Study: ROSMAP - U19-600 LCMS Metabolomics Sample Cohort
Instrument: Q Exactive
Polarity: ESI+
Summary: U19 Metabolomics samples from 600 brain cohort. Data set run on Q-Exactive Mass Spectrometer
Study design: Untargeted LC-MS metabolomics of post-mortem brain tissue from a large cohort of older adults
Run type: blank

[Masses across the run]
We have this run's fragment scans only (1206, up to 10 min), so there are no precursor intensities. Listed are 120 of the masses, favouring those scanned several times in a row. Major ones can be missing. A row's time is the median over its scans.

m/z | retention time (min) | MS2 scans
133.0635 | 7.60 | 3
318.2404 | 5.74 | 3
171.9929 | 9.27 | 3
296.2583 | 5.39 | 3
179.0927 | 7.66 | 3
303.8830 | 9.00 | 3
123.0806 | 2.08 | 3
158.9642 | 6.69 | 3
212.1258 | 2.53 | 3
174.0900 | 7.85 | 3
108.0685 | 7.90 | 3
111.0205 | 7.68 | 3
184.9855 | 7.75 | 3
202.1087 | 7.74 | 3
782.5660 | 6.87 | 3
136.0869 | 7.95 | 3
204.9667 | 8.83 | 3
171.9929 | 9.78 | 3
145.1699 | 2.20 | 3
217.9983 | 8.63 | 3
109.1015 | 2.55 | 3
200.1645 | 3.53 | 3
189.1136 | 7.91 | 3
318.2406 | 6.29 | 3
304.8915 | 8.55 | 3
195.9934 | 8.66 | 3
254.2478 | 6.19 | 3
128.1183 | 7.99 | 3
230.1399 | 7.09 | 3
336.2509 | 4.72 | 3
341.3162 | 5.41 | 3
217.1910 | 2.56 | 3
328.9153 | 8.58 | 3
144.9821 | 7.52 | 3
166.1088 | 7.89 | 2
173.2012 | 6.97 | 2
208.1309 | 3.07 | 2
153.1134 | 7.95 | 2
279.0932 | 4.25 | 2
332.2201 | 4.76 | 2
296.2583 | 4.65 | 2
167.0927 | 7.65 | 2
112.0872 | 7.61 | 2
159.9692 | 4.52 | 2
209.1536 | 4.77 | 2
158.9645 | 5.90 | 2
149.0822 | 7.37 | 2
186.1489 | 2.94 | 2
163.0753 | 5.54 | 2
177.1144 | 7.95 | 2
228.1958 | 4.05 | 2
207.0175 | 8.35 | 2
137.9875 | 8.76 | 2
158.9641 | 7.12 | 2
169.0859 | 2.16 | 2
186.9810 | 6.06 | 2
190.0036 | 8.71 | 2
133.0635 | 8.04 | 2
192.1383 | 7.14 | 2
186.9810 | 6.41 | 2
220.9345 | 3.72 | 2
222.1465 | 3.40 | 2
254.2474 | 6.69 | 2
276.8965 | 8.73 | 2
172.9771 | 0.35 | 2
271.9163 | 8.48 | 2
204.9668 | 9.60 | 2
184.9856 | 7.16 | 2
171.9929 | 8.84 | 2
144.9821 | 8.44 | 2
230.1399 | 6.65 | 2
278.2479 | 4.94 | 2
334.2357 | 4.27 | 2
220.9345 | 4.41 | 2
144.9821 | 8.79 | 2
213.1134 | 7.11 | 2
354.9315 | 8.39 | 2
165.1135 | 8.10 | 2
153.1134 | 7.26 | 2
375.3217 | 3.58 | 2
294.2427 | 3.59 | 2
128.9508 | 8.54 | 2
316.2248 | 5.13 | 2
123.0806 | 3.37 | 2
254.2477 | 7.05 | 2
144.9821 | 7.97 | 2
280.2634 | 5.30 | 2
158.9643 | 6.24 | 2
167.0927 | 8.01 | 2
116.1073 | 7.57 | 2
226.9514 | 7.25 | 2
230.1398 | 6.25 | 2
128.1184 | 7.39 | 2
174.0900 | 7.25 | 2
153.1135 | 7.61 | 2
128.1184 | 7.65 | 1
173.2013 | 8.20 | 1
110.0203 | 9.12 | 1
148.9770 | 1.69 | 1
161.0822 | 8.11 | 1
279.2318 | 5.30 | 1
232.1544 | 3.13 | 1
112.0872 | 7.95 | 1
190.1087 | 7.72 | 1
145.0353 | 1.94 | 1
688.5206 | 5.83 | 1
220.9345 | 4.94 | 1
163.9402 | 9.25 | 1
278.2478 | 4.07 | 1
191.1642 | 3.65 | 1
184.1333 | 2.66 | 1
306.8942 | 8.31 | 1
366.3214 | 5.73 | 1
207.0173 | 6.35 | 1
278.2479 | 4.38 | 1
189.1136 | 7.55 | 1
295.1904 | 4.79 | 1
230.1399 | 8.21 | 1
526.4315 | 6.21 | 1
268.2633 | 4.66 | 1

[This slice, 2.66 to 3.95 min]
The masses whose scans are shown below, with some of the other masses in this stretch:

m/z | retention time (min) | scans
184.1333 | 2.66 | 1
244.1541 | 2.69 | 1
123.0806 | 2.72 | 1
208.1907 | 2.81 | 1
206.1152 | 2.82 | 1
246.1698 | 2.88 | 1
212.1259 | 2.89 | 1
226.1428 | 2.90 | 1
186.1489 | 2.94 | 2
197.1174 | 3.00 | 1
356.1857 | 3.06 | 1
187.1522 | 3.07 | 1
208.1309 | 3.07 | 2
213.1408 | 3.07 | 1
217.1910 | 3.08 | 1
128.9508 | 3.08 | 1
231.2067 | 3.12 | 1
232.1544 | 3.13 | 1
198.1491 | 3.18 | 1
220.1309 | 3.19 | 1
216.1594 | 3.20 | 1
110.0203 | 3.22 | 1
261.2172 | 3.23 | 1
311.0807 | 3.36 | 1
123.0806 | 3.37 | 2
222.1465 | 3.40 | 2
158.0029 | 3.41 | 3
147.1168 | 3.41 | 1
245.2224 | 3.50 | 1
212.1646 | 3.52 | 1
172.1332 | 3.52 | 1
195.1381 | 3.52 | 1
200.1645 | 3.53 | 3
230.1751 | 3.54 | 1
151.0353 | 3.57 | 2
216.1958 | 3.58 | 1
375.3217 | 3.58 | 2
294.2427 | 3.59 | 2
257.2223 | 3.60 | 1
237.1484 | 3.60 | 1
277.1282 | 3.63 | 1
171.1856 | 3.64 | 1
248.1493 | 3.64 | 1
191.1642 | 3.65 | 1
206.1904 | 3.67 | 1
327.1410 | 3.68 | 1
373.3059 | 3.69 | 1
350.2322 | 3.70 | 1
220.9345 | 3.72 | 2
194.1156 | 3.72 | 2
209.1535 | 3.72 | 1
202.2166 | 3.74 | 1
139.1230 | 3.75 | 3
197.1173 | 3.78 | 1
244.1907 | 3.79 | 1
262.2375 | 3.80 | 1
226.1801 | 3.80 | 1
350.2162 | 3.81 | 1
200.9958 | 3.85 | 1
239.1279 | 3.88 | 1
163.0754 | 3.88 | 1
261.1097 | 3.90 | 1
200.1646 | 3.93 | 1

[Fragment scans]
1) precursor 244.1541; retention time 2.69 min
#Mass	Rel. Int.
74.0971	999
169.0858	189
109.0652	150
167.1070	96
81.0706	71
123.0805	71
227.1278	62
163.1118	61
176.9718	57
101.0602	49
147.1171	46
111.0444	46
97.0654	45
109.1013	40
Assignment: Ion formula C12H22NO4+; adduct and structure open.
Peaks: 81.0706 = C6H9+; 97.0654 = C6H9O+; 101.0602 = C5H9O2+; 109.0652 = C7H9O+; 109.1013 = C8H13+; 111.0444 = C6H7O2+; 123.0805 = C8H11O+; 147.1171 = C11H15+; 163.1118 = C11H15O+; 167.1070 = C10H15O2+ loss of C2H7NO2; 169.0858 = C9H13O3+ loss of C3H9NO; 227.1278 = C12H19O4+ loss of NH3

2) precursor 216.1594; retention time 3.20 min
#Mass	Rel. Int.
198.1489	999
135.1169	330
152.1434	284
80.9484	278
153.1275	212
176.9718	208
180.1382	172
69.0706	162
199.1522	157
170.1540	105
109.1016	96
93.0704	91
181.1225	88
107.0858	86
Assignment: Ion C11H22NO3+, likely [M+H]+ of C11H21NO3; structure open.
Ranked candidates for C11H21NO3 [M+H]+: 11-amino-11-oxoundecanoic acid, NC(=O)CCCCCCCCCC(=O)O (in silico), p=17%; something else, p=83%
Peaks: 69.0706 = C5H9+; 93.0704 = C7H9+; 107.0858 = C8H11+; 109.1016 = C8H13+; 135.1169 = C10H15+; 152.1434 = C10H18N+ loss of CH2O2 + H2O; 153.1275 = C10H17O+ loss of CH5NO2; 170.1540 = C10H20NO+ loss of CH2O2; 180.1382 = C11H18NO+ loss of 2 H2O; 181.1225 = C11H17O2+ loss of H2O + NH3; 198.1489 = C11H20NO2+ loss of H2O

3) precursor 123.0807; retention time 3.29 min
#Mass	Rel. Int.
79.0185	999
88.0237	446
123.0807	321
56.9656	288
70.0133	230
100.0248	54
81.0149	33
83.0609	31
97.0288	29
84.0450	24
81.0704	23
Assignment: Ion C8H11O+, likely [M+H]+ of C8H10O; structure open.
Peaks: 79.0185 = C5H3O+ loss of C3H8; 123.0807 = precursor

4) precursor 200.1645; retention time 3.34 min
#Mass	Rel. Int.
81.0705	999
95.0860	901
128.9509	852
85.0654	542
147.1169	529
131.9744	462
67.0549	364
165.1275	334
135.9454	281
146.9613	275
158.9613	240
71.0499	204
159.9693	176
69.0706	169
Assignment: Ion formula C11H22NO2+; adduct and structure open.
Peaks: 67.0549 = C5H7+; 69.0706 = C5H9+; 71.0499 = C4H7O+; 81.0705 = C6H9+; 85.0654 = C5H9O+; 95.0860 = C7H11+; 147.1169 = C11H15+ loss of 2 H2O + NH3; 165.1275 = C11H17O+ loss of H2O + NH3

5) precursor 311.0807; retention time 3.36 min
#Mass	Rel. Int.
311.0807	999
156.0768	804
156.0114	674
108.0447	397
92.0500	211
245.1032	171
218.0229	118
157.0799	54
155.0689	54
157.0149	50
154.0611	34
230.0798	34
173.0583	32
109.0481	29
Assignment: Putatively Sulfadimethoxine (C12H14N4O4S, [M+H]+): COc1cc(NS(=O)(=O)c2ccc(N)cc2)nc(OC)n1 Alternative with the same formula: Sulfadoxine (COc1ncnc(NS(=O)(=O)c2ccc(N)cc2)c1OC). Belongs to Benzene and substituted derivatives.
Peaks: 92.0500 = C6H6N+; 108.0447 = C6H6NO+; 154.0611 = C6H8N3O2+; 156.0114 = C6H6NO2S+; 156.0768 = C6H10N3O2+; 218.0229 = C6H8N3O4S+ loss of C6H7N; 245.1032 = C12H13N4O2+ loss of H2O2S; 311.0807 = precursor

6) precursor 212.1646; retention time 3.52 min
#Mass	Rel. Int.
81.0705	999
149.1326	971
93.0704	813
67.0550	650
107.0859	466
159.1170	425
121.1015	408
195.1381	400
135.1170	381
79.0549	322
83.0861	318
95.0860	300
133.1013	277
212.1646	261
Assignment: Ion formula C12H22NO2+; adduct and structure open.
Peaks: 67.0550 = C5H7+; 79.0549 = C6H7+; 81.0705 = C6H9+; 83.0861 = C6H11+; 93.0704 = C7H9+; 95.0860 = C7H11+; 107.0859 = C8H11+; 121.1015 = C9H13+ loss of C3H9NO2; 133.1013 = C10H13+; 135.1170 = C10H15+ loss of C2H7NO2; 149.1326 = C11H17+ loss of CH5NO2; 159.1170 = C12H15+ loss of 2 H2O + NH3; 195.1381 = C12H19O2+ loss of NH3; 212.1646 = precursor

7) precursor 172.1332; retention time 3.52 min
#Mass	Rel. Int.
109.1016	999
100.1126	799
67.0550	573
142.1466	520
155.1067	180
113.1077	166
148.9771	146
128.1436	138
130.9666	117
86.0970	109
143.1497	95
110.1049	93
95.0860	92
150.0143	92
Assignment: Ion formula C9H18NO2+; adduct and structure open.
Peaks: 67.0550 = C5H7+; 95.0860 = C7H11+ loss of C2H7NO2; 109.1016 = C8H13+ loss of CH5NO2; 155.1067 = C9H15O2+ loss of NH3

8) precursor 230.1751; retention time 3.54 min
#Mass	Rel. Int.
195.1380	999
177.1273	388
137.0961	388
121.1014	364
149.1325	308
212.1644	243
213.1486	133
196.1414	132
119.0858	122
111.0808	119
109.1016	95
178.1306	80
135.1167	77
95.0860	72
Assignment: Ion formula C12H24NO3+; adduct and structure open. Likely class: Lactones.
Peaks: 95.0860 = C7H11+; 109.1016 = C8H13+; 111.0808 = C7H11O+; 119.0858 = C9H11+; 121.1014 = C9H13+; 135.1167 = C10H15+; 137.0961 = C9H13O+; 149.1325 = C11H17+; 177.1273 = C12H17O+ loss of 2 H2O + NH3; 195.1380 = C12H19O2+ loss of H2O + NH3; 212.1644 = C12H22NO2+ loss of H2O; 213.1486 = C12H21O3+ loss of NH3

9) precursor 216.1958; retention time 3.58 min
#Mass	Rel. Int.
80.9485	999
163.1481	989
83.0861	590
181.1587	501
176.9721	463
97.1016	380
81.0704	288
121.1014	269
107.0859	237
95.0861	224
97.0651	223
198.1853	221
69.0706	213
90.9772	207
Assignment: Ion formula C12H26NO2+; adduct and structure open.
Ranked candidates for C12H25NO2 [M+H]+: 12-hydroxydodecanamide, NC(=O)CCCCCCCCCCCO, p=15%; 3-hydroxydodecanamide, CCCCCCCCCC(O)CC(N)=O, p=7%; something else, p=78%
Peaks: 69.0706 = C5H9+; 81.0704 = C6H9+; 83.0861 = C6H11+; 95.0861 = C7H11+; 97.0651 = C6H9O+; 97.1016 = C7H13+; 107.0859 = C8H11+; 121.1014 = C9H13+; 163.1481 = C12H19+ loss of 2 H2O + NH3; 181.1587 = C12H21O+ loss of H2O + NH3; 198.1853 = C12H24NO+ loss of H2O

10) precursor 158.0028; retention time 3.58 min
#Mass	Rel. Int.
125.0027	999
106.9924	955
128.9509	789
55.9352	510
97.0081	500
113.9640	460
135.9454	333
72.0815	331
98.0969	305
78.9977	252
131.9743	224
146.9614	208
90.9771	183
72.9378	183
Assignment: Not annotated.

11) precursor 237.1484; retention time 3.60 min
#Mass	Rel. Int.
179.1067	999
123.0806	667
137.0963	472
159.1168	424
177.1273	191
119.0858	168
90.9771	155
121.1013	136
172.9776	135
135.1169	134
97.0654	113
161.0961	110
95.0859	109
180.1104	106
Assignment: Ion C14H21O3+, likely [M+H]+ of C14H20O3; structure open.
Ranked candidates for C14H20O3 [M+H]+: CC(=O)C=C(C)C12OOC(C=C1C)CC2(C)C, p=47%; CC(=O)C=C(C)C12OC1(C)C1OC1CC2(C)C, p=12%; 4-[5-(4-oxopentan-2-yl)furan-2-yl]pentan-2-one, CC(=O)CC(C)c1ccc(C(C)CC(C)=O)o1, p=10%; something else, p=31%
Peaks: 95.0859 = C7H11+; 97.0654 = C6H9O+; 119.0858 = C9H11+; 121.1013 = C9H13+; 123.0806 = C8H11O+; 135.1169 = C10H15+; 137.0963 = C9H13O+; 159.1168 = C12H15+ loss of C2H6O3; 161.0961 = C11H13O+ loss of C3H8O2; 177.1273 = C12H17O+ loss of C2H4O2; 179.1067 = C11H15O2+ loss of C3H6O

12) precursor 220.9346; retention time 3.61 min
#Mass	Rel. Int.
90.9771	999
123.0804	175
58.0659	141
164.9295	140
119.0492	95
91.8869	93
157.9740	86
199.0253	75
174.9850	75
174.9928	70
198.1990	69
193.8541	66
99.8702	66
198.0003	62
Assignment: Likely inorganic or metal-containing ion. A better scan would help confirm this.

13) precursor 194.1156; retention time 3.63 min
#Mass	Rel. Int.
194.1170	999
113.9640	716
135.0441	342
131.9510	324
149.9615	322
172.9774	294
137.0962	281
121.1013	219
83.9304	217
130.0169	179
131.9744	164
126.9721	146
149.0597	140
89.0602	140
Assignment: Likely inorganic or metal-containing ion. A better scan would help confirm this.

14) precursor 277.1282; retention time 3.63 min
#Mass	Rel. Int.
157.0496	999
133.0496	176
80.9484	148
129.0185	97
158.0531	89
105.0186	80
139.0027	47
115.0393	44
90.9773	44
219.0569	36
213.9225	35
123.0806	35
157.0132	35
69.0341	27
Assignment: Best structure, with high confidence: Triethyl citrate, CCOC(=O)CC(O)(CC(=O)OCC)C(=O)OCC (C12H20O7, [M+H]+). Likely class: Carboxylic acids and derivatives.
Ranked candidates for C12H20O7 [M+H]+: Triethyl citrate, CCOC(=O)CC(O)(CC(=O)OCC)C(=O)OCC, p=92%; something else, p=8%
Peaks: 105.0186 = C3H5O4+; 115.0393 = C5H7O3+; 129.0185 = C5H5O4+; 133.0496 = C5H9O4+; 157.0496 = C7H9O4+

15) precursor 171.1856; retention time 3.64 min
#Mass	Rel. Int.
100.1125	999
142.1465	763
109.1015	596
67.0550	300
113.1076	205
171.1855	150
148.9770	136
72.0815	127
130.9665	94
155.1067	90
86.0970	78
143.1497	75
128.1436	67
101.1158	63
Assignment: Ion C10H23N2+, likely [M+H]+ of C10H22N2; structure open.
Ranked candidates for C10H22N2 [M+H]+: N,N,N',N'-tetraethylethene-1,2-diamine, CCN(C=CN(CC)CC)CC, p=17%; something else, p=83%
Peaks: 67.0550 = C5H7+; 72.0815 = C4H10N+ loss of C6H13N; 86.0970 = C5H12N+ loss of C5H11N; 100.1125 = C6H14N+ loss of C4H9N; 113.1076 = C6H13N2+ loss of C4H10; 128.1436 = C8H18N+ loss of C2H5N; 171.1855 = precursor

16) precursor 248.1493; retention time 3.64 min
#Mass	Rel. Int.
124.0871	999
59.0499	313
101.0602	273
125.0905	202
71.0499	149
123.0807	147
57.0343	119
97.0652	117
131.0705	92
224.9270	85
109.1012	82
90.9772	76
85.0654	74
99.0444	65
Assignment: Small ions: 131.0705 C6H11O3+, 124.0871 C6H10N3+, 109.1012 C8H13+, 101.0602 C5H9O2+, 99.0444 C5H7O2+, 97.0652 C6H9O+, 85.0654 C5H9O+.

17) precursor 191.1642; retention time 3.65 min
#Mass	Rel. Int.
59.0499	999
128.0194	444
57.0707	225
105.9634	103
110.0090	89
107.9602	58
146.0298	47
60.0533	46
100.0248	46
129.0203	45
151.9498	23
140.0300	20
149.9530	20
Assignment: Ion C10H23O3+, likely [M+H]+ of C10H22O3; structure open.
Ranked candidates for C10H22O3 [M+H]+: 1-(1-butoxypropan-2-yloxy)propan-2-ol, CCCCOCC(C)OCC(C)O, p=27%; 2-(2-butoxypropoxy)propan-1-ol, CCCCOC(C)COC(C)CO, p=5%; 3-(3-butoxypropoxy)propan-1-ol, CCCCOCCCOCCCO (in silico), p=3%; 1-(2-butoxypropoxy)propan-2-ol, CCCCOC(C)COCC(C)O, p=3%; something else, p=62%
Peaks: 57.0707 = C4H9+; 59.0499 = C3H7O+

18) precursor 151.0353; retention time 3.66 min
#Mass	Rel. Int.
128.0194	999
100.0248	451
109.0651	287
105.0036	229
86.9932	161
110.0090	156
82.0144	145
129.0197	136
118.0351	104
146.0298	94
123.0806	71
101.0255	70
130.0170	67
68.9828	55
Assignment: Probably not a sample metabolite as such: magnesium adduct ion, MgC5H7N2O2+.

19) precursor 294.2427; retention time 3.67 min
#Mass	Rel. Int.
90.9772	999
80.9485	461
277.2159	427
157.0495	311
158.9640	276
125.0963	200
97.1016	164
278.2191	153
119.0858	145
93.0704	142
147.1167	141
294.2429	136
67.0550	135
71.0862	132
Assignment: Best ion formula, uncertain: C18H32NO2+.

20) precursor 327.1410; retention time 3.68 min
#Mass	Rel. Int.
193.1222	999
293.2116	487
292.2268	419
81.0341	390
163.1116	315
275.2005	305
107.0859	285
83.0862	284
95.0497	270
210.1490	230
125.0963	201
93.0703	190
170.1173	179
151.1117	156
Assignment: Best ion formula, uncertain: C14H24NaO7+. The call may need more than this one scan.
Peaks: 81.0341 = C5H5O+; 83.0862 = C6H11+; 93.0703 = C7H9+; 95.0497 = C6H7O+; 107.0859 = C8H11+; 125.0963 = C8H13O+; 151.1117 = C10H15O+; 163.1116 = C11H15O+; 193.1222 = C12H17O2+

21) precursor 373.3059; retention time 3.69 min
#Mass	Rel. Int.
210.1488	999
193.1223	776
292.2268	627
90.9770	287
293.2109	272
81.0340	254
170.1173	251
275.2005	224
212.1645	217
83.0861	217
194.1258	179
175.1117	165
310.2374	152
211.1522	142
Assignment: Best ion formula, uncertain: C20H41N2O4+. Another ion of the same compound would help confirm this.

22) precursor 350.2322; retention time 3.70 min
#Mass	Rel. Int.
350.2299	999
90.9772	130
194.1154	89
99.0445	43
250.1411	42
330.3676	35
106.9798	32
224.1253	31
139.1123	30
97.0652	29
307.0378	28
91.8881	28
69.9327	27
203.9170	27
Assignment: Small ions: 139.1123 C9H15O+, 99.0445 C5H7O2+, 97.0652 C6H9O+.

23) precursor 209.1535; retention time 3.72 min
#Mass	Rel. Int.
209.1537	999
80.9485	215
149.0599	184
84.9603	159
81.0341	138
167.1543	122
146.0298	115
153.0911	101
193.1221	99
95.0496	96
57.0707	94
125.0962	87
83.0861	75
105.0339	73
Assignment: Ion formula C13H21O2+; adduct and structure open. A better scan would help confirm this.
Ranked candidates for C13H20O2 [M+H]+: CC(=O)C=CC12OC1(C)CCCC2(C)C, p=42%; Nectriatone C, CC(=O)C=CC1(C)C(C)CCC(=O)C1C, p=3%; something else, p=55%
Peaks: 57.0707 = C4H9+; 81.0341 = C5H5O+; 83.0861 = C6H11+; 95.0496 = C6H7O+; 105.0339 = C7H5O+; 125.0962 = C8H13O+ loss of C5H8O; 153.0911 = C9H13O2+ loss of C4H8; 193.1221 = C12H17O2+ loss of CH4; 209.1537 = precursor

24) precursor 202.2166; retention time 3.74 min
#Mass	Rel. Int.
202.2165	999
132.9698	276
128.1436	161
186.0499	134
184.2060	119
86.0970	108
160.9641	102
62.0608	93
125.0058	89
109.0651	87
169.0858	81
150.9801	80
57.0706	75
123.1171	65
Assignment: Ion C12H28NO+, likely [M+H]+ of C12H27NO; structure open.

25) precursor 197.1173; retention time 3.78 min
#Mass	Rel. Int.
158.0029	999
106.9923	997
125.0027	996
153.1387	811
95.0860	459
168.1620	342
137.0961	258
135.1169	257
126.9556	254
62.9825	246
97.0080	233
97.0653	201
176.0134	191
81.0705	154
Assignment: Best ion formula, uncertain: C11H17O3+. Another ion of the same compound would help confirm this. Much of the strong signal is not assigned to this ion.

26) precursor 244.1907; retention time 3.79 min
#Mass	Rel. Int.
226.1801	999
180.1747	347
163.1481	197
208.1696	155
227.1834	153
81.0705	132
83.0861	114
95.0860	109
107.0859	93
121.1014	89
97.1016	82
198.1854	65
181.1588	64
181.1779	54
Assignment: Ion C13H26NO3+, likely [M+H]+ of C13H25NO3; structure open. Likely class: Fatty Acyls.
Ranked candidates for C13H25NO3 [M+H]+: 13-amino-13-oxotridecanoic acid, NC(=O)CCCCCCCCCCCC(=O)O (in silico), p=21%; something else, p=79%
Peaks: 81.0705 = C6H9+; 83.0861 = C6H11+; 95.0860 = C7H11+; 97.1016 = C7H13+; 107.0859 = C8H11+; 121.1014 = C9H13+; 163.1481 = C12H19+; 180.1747 = C12H22N+ loss of CH2O2 + H2O; 181.1588 = C12H21O+ loss of CH5NO2; 198.1854 = C12H24NO+ loss of CH2O2; 208.1696 = C13H22NO+ loss of 2 H2O; 226.1801 = C13H24NO2+ loss of H2O

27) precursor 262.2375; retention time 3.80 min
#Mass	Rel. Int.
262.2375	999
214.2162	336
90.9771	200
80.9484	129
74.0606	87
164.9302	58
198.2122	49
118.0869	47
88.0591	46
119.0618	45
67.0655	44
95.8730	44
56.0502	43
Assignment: Best ion formula, uncertain: C14H32NO3+.

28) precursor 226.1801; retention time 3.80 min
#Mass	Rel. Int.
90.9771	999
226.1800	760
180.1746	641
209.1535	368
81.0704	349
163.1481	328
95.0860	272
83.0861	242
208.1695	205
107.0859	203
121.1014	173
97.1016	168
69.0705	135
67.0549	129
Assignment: Elutes with scan 26, and together they fit one molecule, C13H25NO3, as [M+H]+ there and [M+H-H2O]+ here. So this ion is probably C13H24NO2+.
Peaks: 67.0549 = C5H7+; 69.0705 = C5H9+; 81.0704 = C6H9+; 83.0861 = C6H11+; 95.0860 = C7H11+; 97.1016 = C7H13+; 107.0859 = C8H11+; 121.1014 = C9H13+; 163.1481 = C12H19+ loss of CH5NO2; 180.1746 = C12H22N+ loss of CH2O2; 208.1695 = C13H22NO+ loss of H2O; 209.1535 = C13H21O2+ loss of NH3; 226.1800 = precursor

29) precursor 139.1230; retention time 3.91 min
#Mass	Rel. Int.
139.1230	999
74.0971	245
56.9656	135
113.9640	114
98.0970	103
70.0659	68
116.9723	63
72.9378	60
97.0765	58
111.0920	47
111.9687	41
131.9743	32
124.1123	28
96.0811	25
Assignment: Best ion formula, uncertain: C8H15N2+. The call may need more than this one scan.
Peaks: 70.0659 = C4H8N+ loss of C4H7N; 74.0971 = C4H12N+ loss of C4H3N; 96.0811 = C6H10N+ loss of C2H5N; 97.0765 = C5H9N2+ loss of C3H6; 98.0970 = C6H12N+ loss of C2H3N; 111.0920 = C6H11N2+ loss of C2H4; 139.1230 = precursor

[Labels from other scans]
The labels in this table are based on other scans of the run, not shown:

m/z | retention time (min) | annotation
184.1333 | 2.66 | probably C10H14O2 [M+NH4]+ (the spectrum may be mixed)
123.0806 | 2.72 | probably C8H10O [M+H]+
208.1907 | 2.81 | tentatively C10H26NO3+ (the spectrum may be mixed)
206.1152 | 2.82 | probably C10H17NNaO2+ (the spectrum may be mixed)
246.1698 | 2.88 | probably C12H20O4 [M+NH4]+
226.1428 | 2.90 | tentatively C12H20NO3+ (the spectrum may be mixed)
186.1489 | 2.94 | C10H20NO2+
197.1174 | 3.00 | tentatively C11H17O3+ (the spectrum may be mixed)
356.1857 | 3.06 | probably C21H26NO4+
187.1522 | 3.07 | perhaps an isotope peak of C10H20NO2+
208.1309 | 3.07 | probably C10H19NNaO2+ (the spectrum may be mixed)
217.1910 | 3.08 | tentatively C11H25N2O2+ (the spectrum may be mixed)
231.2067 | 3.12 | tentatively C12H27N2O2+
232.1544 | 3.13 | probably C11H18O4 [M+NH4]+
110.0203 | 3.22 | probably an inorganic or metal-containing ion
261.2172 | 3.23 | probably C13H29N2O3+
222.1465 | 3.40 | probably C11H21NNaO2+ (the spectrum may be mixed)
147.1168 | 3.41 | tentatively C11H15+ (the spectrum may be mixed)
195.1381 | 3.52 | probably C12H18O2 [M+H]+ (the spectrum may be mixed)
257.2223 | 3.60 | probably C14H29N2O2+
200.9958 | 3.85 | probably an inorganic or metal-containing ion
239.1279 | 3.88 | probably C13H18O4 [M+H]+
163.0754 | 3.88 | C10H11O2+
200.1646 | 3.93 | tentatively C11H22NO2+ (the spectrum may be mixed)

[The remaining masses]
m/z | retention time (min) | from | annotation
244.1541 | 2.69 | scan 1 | C12H22NO4+
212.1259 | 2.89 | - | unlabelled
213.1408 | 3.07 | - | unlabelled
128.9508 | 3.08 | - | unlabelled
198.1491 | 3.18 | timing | probably [M+H-H2O]+ of the molecule that gives 216.1594 (C11H21NO3)
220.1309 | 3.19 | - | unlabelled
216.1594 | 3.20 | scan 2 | probably C11H21NO3 [M+H]+
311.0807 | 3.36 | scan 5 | putatively Sulfadimethoxine or an isomer, C12H14N4O4S [M+H]+, often an added standard
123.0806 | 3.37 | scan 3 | probably C8H10O [M+H]+
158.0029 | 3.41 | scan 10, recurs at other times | unlabelled (perhaps background, or a peak's tail)
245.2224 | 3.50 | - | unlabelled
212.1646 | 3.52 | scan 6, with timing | probably [M+NH4]+ of the molecule that gives 195.1381 (C12H18O2)
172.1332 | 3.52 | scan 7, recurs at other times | C9H18NO2+ (perhaps background, or a peak's tail)
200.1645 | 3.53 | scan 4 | C11H22NO2+
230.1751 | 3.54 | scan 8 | C12H24NO3+
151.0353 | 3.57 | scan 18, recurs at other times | probably a magnesium adduct ion (perhaps background, or a peak's tail)
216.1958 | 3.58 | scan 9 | C12H26NO2+
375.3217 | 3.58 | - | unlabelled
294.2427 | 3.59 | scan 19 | tentatively C18H32NO2+
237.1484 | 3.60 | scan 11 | probably C14H20O3 [M+H]+
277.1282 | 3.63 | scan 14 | Triethyl citrate, C12H20O7 [M+H]+, usually a lab contaminant
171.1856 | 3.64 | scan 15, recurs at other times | probably C10H22N2 [M+H]+ (perhaps background, or a peak's tail)
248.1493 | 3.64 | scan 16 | unlabelled
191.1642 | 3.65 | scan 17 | probably C10H22O3 [M+H]+
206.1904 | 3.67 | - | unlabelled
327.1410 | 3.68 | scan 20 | tentatively C14H24NaO7+
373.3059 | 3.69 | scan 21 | tentatively C20H41N2O4+
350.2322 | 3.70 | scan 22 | unlabelled
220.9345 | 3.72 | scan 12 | probably an inorganic or metal-containing ion
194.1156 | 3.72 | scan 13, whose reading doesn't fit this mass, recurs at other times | unlabelled (perhaps background, or a peak's tail)
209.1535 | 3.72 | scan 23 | probably C13H21O2+
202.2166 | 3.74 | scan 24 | probably C12H27NO [M+H]+
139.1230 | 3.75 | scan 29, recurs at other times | tentatively C8H15N2+ (perhaps background, or a peak's tail)
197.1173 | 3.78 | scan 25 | tentatively C11H17O3+ (the spectrum may be mixed)
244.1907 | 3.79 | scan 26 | probably C13H25NO3 [M+H]+
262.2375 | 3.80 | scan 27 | tentatively C14H32NO3+
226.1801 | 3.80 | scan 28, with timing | probably [M+H-H2O]+ of the molecule that gives 244.1907 (C13H25NO3)
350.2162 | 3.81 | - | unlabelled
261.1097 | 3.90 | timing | probably [M+Na]+ of the molecule that gives 239.1279 (C13H18O4)

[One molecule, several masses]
- At 3.20 min, 2 masses probably come from one molecule, C11H21NO3: 216.1594 [M+H]+ and 198.1491 [M+H-H2O]+.
- At 3.52 min, 2 masses probably come from one molecule, C12H18O2: 195.1381 [M+H]+ and 212.1646 [M+NH4]+.
- At 3.79 min, 2 masses probably come from one molecule, C13H25NO3: 244.1907 [M+H]+ and 226.1801 [M+H-H2O]+.
- At 3.88 min, 2 masses probably come from one molecule, C13H18O4: 239.1279 [M+H]+ and 261.1097 [M+Na]+.